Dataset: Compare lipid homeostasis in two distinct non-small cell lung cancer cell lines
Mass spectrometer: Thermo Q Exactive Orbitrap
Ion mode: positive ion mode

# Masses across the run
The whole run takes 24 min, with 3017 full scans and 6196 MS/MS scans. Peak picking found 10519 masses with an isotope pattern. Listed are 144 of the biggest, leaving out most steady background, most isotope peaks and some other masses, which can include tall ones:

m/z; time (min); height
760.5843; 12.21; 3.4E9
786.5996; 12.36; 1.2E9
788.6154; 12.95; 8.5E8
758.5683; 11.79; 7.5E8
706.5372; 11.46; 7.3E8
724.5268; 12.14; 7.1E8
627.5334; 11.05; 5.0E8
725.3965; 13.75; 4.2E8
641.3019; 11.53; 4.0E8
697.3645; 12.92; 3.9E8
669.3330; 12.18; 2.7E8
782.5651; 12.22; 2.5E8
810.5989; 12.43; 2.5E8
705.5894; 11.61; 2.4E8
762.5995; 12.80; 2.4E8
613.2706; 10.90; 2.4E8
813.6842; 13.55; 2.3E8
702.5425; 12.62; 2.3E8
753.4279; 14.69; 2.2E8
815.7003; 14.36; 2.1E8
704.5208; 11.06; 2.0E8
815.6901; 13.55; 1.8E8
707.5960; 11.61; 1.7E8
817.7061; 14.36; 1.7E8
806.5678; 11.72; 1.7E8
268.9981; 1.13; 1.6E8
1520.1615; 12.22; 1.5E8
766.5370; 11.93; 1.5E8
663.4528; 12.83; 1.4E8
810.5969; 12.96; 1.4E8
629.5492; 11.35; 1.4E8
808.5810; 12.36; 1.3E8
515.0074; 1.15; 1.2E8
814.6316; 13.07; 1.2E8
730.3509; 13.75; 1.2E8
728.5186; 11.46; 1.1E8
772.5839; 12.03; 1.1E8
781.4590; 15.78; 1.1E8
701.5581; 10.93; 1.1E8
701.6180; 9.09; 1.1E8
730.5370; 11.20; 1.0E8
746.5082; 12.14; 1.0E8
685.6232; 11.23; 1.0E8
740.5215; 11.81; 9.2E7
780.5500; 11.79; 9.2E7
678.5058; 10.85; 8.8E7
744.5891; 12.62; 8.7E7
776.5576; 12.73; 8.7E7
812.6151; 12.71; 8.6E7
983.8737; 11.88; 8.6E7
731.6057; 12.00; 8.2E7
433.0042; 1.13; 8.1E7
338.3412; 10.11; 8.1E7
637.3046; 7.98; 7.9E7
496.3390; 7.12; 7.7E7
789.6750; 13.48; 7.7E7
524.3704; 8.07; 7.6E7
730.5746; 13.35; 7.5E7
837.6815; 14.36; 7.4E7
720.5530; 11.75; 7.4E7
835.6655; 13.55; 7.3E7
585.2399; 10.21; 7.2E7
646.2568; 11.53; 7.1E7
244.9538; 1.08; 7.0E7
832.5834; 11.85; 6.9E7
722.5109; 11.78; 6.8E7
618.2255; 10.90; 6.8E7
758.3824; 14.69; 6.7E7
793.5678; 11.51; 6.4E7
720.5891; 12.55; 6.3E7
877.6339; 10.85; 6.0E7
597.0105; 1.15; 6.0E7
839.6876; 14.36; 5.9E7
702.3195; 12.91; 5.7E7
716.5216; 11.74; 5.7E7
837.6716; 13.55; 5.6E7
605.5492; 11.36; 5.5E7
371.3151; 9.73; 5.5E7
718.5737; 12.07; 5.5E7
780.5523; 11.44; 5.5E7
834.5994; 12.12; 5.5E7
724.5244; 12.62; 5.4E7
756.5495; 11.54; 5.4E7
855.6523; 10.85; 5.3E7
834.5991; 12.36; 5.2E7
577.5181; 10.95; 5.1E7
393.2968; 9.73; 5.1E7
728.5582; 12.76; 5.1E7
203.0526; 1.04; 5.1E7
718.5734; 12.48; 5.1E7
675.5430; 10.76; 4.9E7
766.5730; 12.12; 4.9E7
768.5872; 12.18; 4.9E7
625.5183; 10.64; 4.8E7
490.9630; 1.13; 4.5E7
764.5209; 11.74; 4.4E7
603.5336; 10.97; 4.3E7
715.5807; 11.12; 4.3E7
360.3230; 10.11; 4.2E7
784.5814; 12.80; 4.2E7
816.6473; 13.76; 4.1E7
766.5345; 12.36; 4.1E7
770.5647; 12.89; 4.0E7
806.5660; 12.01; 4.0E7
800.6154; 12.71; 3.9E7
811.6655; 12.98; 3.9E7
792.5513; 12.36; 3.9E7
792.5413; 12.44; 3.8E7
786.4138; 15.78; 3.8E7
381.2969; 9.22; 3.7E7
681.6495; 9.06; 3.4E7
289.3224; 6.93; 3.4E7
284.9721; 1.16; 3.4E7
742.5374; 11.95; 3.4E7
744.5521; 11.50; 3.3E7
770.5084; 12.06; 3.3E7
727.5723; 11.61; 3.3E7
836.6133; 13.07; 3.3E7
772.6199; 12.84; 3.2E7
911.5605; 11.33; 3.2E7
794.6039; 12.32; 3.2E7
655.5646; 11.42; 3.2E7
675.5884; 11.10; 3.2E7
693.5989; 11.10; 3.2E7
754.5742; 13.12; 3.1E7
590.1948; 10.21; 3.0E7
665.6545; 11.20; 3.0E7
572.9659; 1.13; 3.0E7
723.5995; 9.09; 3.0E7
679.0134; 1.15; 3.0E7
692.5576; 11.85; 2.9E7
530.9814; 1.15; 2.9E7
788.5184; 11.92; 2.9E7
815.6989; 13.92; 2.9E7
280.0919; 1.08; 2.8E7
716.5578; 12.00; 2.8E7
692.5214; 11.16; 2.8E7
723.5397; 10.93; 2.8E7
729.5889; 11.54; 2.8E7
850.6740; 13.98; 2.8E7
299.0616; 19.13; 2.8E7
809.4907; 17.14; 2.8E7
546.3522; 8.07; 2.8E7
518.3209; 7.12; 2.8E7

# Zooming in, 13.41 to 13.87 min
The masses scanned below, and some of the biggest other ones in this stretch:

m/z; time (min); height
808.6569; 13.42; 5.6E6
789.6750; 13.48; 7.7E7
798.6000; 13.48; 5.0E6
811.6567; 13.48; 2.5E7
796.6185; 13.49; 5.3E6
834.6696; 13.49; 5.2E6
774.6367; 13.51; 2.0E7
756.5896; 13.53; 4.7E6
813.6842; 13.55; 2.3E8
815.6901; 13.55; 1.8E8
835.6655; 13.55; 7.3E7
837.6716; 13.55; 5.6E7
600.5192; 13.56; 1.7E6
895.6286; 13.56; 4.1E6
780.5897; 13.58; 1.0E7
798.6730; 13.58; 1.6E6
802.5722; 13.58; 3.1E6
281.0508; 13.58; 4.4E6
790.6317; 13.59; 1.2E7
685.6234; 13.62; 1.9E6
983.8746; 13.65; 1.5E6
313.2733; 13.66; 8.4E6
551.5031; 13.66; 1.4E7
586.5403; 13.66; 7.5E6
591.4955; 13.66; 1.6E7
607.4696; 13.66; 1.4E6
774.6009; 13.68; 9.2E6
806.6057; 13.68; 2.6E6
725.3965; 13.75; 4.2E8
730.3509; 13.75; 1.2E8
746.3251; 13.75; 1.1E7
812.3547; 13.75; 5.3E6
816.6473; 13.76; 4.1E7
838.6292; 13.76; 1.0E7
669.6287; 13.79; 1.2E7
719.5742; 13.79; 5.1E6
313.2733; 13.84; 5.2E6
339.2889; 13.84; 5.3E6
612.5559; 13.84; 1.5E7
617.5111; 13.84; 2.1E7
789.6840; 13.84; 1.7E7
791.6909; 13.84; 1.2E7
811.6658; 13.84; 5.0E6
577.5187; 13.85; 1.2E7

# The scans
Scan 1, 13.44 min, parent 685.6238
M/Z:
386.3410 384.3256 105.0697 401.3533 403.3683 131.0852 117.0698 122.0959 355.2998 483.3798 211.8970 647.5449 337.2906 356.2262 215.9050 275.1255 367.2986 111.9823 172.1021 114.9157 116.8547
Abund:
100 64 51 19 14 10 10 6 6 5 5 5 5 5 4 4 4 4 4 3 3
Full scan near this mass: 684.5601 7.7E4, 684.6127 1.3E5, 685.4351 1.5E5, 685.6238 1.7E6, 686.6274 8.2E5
Tentative composition C44H81N2O3+.
Annotated peaks: 105.0697 = C8H9+; 117.0698 = C9H9+; 122.0959 = C8H12N+; 131.0852 = C10H11+; 355.2998 = C25H39O+; 384.3256 = C26H42NO+; 386.3410 = C26H44NO+; 401.3533 = C26H45N2O+; 403.3683 = C26H47N2O+
Candidates for C44H80N2O3 [M+H]+, with the chance of each: CCCCCCCCCCCCCCCCCC(=O)NCc1cccc(CNC(=O)CCCCCCCCCCC(O)CCCCCC)c1: 15%; CCCCCCCCCCCCCCCCCC(=O)NCc1ccc(CNC(=O)CCCCCCCCCCC(O)CCCCCC)cc1 (in silico): 4%; not listed: 81%

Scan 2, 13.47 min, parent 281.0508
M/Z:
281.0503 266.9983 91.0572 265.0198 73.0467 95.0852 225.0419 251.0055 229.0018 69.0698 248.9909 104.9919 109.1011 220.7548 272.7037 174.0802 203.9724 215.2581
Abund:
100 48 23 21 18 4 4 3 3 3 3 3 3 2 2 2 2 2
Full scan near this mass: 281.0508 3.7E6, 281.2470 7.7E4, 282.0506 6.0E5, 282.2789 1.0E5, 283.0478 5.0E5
Likely siloxane background ion.

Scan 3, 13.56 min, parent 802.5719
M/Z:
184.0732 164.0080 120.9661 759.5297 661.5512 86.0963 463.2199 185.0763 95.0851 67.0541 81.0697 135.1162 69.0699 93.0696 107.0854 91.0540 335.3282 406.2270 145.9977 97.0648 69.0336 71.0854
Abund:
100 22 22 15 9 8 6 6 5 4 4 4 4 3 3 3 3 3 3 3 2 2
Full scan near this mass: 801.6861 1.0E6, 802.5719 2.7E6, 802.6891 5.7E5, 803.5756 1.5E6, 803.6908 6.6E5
The ion is C45H82NNaO7P+. Likely class: Glycerophospholipids. Another ion of the same compound would help confirm this.
Annotated peaks: 67.0541 = C5H7+; 81.0697 = C6H9+; 86.0963 = C5H12N+; 95.0851 = C7H11+; 164.0080 = C2H8NNaO4P+; 463.2199 = C23H37NaO6P+; 661.5512 = C43H74NaO3+; 759.5297 = C43H77NaO7P+ loss of C2H5N

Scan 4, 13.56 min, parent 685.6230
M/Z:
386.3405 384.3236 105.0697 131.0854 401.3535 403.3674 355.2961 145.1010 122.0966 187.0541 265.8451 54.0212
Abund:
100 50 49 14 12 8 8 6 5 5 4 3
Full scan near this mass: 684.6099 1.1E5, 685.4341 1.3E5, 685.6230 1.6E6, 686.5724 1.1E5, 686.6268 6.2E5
Tentative composition C44H81N2O3+.
Annotated peaks: 105.0697 = C8H9+; 122.0966 = C8H12N+; 131.0854 = C10H11+; 145.1010 = C11H13+; 355.2961 = C20H39N2O3+; 386.3405 = C26H44NO+; 401.3535 = C26H45N2O+; 403.3674 = C26H47N2O+
Candidates for C44H80N2O3 [M+H]+, with the chance of each: CCCCCCCCCCCCCCCCCC(=O)NCc1cccc(CNC(=O)CCCCCCCCCCC(O)CCCCCC)c1: 15%; CCCCCCCCCCCCCCCCCC(=O)NCc1ccc(CNC(=O)CCCCCCCCCCC(O)CCCCCC)cc1 (in silico): 4%; not listed: 81%

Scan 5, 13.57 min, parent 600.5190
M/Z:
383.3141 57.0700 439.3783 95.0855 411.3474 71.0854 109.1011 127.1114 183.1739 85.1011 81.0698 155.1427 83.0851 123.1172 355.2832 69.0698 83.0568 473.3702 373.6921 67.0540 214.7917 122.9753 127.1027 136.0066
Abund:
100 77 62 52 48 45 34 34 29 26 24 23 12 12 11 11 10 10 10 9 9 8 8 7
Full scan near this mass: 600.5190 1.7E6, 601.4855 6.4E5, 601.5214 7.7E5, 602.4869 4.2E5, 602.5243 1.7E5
[M+NH4]+ of TG 32:0, C35H66O6 (rule-based lipid annotation).
Annotated peaks: 57.0700 = C4H9+; 67.0540 = C5H7+; 69.0698 = C5H9+; 71.0854 = C5H11+; 81.0698 = C6H9+; 83.0851 = C6H11+; 85.1011 = C6H13+; 95.0855 = C7H11+; 109.1011 = C8H13+; 123.1172 = C9H15+; 127.1114 = C8H15O+; 155.1427 = C10H19O+; 183.1739 = C12H23O+; 355.2832 = C21H39O4+; 383.3141 = C23H43O4+; 411.3474 = C25H47O4+; 439.3783 = C27H51O4+

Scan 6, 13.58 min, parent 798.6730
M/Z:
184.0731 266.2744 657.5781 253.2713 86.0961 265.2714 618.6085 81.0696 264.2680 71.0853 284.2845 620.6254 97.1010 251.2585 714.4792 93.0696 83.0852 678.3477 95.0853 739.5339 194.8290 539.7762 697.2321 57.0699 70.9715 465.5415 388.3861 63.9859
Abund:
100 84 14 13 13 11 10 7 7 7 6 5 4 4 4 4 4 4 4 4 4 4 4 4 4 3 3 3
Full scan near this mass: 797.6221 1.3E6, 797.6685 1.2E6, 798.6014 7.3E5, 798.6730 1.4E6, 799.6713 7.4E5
By mass alone: 86.0961 C5H12N+, 81.0696 C6H9+, 71.0853 C5H11+. The spectrum may be mixed.

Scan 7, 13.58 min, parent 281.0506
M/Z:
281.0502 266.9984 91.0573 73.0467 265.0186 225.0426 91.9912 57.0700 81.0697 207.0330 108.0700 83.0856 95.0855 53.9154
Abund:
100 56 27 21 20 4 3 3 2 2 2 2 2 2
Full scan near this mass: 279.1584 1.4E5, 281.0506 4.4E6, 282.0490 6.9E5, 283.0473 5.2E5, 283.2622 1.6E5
Likely siloxane background ion.

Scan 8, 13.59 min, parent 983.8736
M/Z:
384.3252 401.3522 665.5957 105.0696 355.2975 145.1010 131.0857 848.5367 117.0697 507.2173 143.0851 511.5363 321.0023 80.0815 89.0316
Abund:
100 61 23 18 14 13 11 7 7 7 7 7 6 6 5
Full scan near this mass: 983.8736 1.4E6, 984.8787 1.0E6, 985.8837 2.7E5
By mass alone: 145.1010 C11H13+, 143.0851 C11H11+, 131.0857 C10H11+, 117.0697 C9H9+, 105.0696 C8H9+.

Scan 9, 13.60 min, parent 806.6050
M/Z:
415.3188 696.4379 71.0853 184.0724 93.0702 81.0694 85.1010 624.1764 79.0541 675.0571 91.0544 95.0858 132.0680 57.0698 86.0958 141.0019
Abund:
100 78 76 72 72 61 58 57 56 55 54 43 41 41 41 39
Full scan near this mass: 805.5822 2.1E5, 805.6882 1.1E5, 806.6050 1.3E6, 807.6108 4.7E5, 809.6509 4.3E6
Tentative composition C47H85NO7P+. This scan alone may not settle the call.
Annotated peaks: 57.0698 = C4H9+; 71.0853 = C5H11+; 79.0541 = C6H7+; 81.0694 = C6H9+; 85.1010 = C6H13+; 86.0958 = C5H12N+; 91.0544 = C7H7+; 93.0702 = C7H9+; 95.0858 = C7H11+; 184.0724 = C5H15NO4P+; 415.3188 = C27H43O3+

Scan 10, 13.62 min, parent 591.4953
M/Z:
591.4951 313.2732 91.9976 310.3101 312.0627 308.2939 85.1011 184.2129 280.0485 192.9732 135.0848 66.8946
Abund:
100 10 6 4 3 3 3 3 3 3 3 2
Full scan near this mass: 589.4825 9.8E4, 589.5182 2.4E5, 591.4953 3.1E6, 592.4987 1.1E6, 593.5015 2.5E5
The ion is C35H68NaO5+. Another ion of the same compound would help confirm this.

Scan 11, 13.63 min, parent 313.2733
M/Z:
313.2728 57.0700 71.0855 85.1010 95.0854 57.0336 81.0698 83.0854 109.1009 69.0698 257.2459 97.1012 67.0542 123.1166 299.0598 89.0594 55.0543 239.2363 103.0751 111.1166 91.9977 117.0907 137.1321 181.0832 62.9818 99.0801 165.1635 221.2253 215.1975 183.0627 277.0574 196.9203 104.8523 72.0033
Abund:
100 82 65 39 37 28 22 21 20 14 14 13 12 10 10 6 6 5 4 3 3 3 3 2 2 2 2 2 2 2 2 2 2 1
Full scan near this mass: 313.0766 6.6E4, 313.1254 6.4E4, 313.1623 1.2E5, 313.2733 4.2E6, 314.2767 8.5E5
Elutes with scan 10, whose fragments include this mass, so it may be a piece broken off in the ion source. Without that clue: The ion is C19H37O3+. Likely class: Glycerolipids.
Annotated peaks: 55.0543 = C4H7+; 57.0336 = C3H5O+; 57.0700 = C4H9+; 67.0542 = C5H7+; 69.0698 = C5H9+; 71.0855 = C5H11+; 81.0698 = C6H9+; 83.0854 = C6H11+; 85.1010 = C6H13+; 95.0854 = C7H11+; 97.1012 = C7H13+; 103.0751 = C5H11O2+; 109.1009 = C8H13+; 123.1166 = C9H15+; 239.2363 = C16H31O+ loss of C3H6O2; 313.2728 = C19H37O3+ precursor

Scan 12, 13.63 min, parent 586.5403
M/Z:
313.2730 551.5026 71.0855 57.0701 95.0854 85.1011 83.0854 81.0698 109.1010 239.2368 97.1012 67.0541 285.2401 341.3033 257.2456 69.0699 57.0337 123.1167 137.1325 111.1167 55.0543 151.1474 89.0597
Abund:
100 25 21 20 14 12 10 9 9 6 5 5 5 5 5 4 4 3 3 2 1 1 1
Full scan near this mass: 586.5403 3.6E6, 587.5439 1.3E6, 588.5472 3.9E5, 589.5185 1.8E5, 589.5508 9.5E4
Comes out with scan 10, and together they fit one molecule, C35H68O5, as [M+Na]+ there and [M+NH4]+ here. DG 16:0_16:0, C35H68O5, [M+NH4]+; diacylglycerol by its class-specific fragments.
Annotated peaks: 57.0337 = C3H5O+; 57.0701 = C4H9+; 67.0541 = C5H7+; 69.0699 = C5H9+; 71.0855 = C5H11+; 81.0698 = C6H9+; 83.0854 = C6H11+; 85.1011 = C6H13+; 95.0854 = C7H11+; 97.1012 = C7H13+; 109.1010 = C8H13+; 239.2368 = C16H31O+; 313.2730 = C19H37O3+; 341.3033 = C21H41O3+; 551.5026 = C35H67O4+ loss of H2O + NH3

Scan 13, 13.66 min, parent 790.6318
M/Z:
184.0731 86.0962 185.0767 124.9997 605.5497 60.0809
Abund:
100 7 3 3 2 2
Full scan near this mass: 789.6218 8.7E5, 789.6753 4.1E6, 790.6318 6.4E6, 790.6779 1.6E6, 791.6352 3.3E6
phosphatidylcholine; PC 36:0; C44H88NO8P; [M+H]+.
Annotated peaks: 86.0962 = C5H12N+; 184.0731 = C5H15NO4P+

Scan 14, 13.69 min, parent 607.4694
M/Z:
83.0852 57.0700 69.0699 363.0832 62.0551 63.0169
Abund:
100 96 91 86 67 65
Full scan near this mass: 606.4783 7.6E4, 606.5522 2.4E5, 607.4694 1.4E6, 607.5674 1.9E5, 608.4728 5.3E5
Comes out with scan 12, and together they fit one molecule, C35H68O5, as [M+NH4]+ there and [M+K]+ here. That would make the ion C35H68KO5+.
Annotated peaks: 57.0700 = C4H9+; 69.0699 = C5H9+; 83.0852 = C6H11+

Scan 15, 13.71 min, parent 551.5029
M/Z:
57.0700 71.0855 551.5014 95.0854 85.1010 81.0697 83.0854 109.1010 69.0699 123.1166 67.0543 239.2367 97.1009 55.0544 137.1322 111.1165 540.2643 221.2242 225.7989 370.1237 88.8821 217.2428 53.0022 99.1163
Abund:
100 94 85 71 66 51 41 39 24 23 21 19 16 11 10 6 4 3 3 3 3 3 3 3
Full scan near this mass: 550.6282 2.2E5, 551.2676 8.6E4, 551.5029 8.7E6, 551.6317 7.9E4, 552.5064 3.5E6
Appears at about the same time as scan 12, and together they fit one molecule, C35H68O5, as [M+NH4]+ there and [M+H-H2O]+ here. So this ion is probably C35H67O4+.
Annotated peaks: 55.0544 = C4H7+; 57.0700 = C4H9+; 67.0543 = C5H7+; 69.0699 = C5H9+; 71.0855 = C5H11+; 81.0697 = C6H9+; 83.0854 = C6H11+; 85.1010 = C6H13+; 95.0854 = C7H11+; 97.1009 = C7H13+; 109.1010 = C8H13+; 111.1165 = C8H15+; 123.1166 = C9H15+; 137.1322 = C10H17+; 239.2367 = C16H31O+; 551.5014 = C35H67O4+ precursor

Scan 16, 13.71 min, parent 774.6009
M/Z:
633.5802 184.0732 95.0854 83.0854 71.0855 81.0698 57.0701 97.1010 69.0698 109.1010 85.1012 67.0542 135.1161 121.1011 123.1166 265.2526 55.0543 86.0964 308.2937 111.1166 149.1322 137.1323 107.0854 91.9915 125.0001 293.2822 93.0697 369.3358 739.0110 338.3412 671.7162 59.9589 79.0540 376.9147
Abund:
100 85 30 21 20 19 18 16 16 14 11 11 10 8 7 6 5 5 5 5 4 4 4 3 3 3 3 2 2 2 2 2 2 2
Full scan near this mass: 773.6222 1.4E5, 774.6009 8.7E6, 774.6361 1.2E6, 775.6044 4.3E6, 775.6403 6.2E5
The ion is C43H85NO8P+. Likely class: Glycerophospholipids.
Annotated peaks: 55.0543 = C4H7+; 57.0701 = C4H9+; 67.0542 = C5H7+; 69.0698 = C5H9+; 71.0855 = C5H11+; 81.0698 = C6H9+; 83.0854 = C6H11+; 85.1012 = C6H13+; 86.0964 = C5H12N+; 95.0854 = C7H11+; 97.1010 = C7H13+; 109.1010 = C8H13+; 111.1166 = C8H15+; 121.1011 = C9H13+; 123.1166 = C9H15+; 135.1161 = C10H15+; 149.1322 = C11H17+; 184.0732 = C5H15NO4P+; 265.2526 = C18H33O+; 308.2937 = C20H38NO+; 633.5802 = C41H77O4+

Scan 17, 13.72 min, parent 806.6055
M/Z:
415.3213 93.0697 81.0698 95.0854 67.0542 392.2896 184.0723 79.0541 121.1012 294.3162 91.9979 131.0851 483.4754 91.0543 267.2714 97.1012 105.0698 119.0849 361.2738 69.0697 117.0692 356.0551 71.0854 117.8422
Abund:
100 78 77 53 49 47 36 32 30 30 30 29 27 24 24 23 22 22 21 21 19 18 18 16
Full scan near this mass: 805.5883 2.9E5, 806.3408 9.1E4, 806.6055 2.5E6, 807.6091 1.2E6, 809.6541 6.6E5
Tentative composition C47H85NO7P+.
Annotated peaks: 67.0542 = C5H7+; 69.0697 = C5H9+; 71.0854 = C5H11+; 79.0541 = C6H7+; 81.0698 = C6H9+; 91.0543 = C7H7+; 91.9979 = CH2NO4+; 93.0697 = C7H9+; 95.0854 = C7H11+; 97.1012 = C7H13+; 105.0698 = C8H9+; 117.0692 = C9H9+; 119.0849 = C9H11+; 121.1012 = C9H13+; 131.0851 = C10H11+; 184.0723 = C5H15NO4P+; 294.3162 = C20H40N+; 361.2738 = C23H37O3+; 415.3213 = C27H43O3+; 483.4754 = C31H63O3+

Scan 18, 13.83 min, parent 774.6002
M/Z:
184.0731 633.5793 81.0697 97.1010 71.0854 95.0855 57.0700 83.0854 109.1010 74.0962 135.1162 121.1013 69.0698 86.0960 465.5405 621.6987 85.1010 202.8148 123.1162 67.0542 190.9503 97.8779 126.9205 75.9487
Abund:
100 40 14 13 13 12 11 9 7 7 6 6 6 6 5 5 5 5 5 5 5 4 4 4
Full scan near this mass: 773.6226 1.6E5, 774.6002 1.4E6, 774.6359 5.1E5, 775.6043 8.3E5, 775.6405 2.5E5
The ion is C43H85NO8P+. Likely class: Glycerophospholipids.
Annotated peaks: 57.0700 = C4H9+; 67.0542 = C5H7+; 69.0698 = C5H9+; 71.0854 = C5H11+; 74.0962 = C4H12N+; 81.0697 = C6H9+; 83.0854 = C6H11+; 85.1010 = C6H13+; 86.0960 = C5H12N+; 95.0855 = C7H11+; 97.1010 = C7H13+; 109.1010 = C8H13+; 121.1013 = C9H13+; 123.1162 = C9H15+; 135.1162 = C10H15+; 184.0731 = C5H15NO4P+; 633.5793 = C41H77O4+

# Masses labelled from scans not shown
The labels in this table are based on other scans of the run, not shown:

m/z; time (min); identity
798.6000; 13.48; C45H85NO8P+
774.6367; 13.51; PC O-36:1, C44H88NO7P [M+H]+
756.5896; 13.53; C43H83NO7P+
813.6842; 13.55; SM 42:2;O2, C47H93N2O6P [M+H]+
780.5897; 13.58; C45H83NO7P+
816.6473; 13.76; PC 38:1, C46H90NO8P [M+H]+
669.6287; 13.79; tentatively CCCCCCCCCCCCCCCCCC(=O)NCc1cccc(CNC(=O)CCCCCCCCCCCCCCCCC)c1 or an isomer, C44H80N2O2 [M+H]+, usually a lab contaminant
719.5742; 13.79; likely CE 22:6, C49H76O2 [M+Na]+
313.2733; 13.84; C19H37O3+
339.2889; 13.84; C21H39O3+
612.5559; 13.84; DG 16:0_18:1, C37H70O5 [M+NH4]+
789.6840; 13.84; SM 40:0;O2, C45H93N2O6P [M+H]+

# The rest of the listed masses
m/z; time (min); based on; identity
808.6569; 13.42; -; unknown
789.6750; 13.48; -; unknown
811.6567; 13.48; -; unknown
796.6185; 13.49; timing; probably [M+Na]+ of the molecule that gives 774.6367 (PC O-36:1)
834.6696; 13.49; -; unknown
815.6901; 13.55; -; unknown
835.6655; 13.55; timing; probably [M+Na]+ of the molecule that gives 813.6842 (SM 42:2;O2)
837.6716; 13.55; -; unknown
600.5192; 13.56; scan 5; TG 32:0, C35H66O6 [M+NH4]+
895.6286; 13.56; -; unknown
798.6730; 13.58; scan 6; unknown
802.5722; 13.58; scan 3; probably C45H82NNaO7P+
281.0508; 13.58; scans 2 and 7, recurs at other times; probably a siloxane background ion (perhaps background, or a peak's tail)
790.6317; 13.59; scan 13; PC 36:0, C44H88NO8P [M+H]+
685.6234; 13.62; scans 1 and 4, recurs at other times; tentatively C44H81N2O3+ (perhaps background, or a peak's tail)
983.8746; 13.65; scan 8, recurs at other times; unknown (perhaps background, or a peak's tail)
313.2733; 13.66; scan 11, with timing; C19H37O3+, probably an in-source fragment of the molecule that gives 586.5403 (DG 16:0_16:0)
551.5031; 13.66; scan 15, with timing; probably [M+H-H2O]+ of the molecule that gives 586.5403 (DG 16:0_16:0)
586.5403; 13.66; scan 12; DG 16:0_16:0, C35H68O5 [M+NH4]+
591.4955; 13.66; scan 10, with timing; probably [M+Na]+ of the molecule that gives 586.5403 (DG 16:0_16:0)
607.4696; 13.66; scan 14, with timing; probably [M+K]+ of the molecule that gives 586.5403 (DG 16:0_16:0)
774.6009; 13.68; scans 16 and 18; C43H85NO8P+
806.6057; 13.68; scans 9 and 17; tentatively C47H85NO7P+
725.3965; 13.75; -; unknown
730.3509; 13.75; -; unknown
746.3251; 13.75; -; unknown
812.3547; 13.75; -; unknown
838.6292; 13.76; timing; probably [M+Na]+ of the molecule that gives 816.6473 (PC 38:1)
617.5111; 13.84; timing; probably [M+Na]+ of the molecule that gives 612.5559 (DG 16:0_18:1)
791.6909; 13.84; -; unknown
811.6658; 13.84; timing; probably [M+Na]+ of the molecule that gives 789.6840 (SM 40:0;O2)
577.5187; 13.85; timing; probably [M+H-H2O]+ of the molecule that gives 612.5559 (DG 16:0_18:1)

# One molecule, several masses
- At 13.51 min, 2 masses probably come from one molecule, PC O-36:1 (C44H88NO7P): 774.6367 [M+H]+ and 796.6185 [M+Na]+.
- At 13.55 min, 2 masses probably come from one molecule, SM 42:2;O2 (C47H93N2O6P): 813.6842 [M+H]+ and 835.6655 [M+Na]+.
- At 13.66 min, 5 masses probably come from one molecule, DG 16:0_16:0 (C35H68O5): 586.5403 [M+NH4]+, 591.4955 [M+Na]+, 607.4696 [M+K]+, 551.5031 [M+H-H2O]+ and 313.2733 fragment.
- At 13.76 min, 2 masses probably come from one molecule, PC 38:1 (C46H90NO8P): 816.6473 [M+H]+ and 838.6292 [M+Na]+.
- At 13.84 min, 2 masses probably come from one molecule, SM 40:0;O2 (C45H93N2O6P): 789.6840 [M+H]+ and 811.6658 [M+Na]+.
- At 13.84 min, 3 masses probably come from one molecule, DG 16:0_18:1 (C37H70O5): 612.5559 [M+NH4]+, 617.5111 [M+Na]+ and 577.5187 [M+H-H2O]+.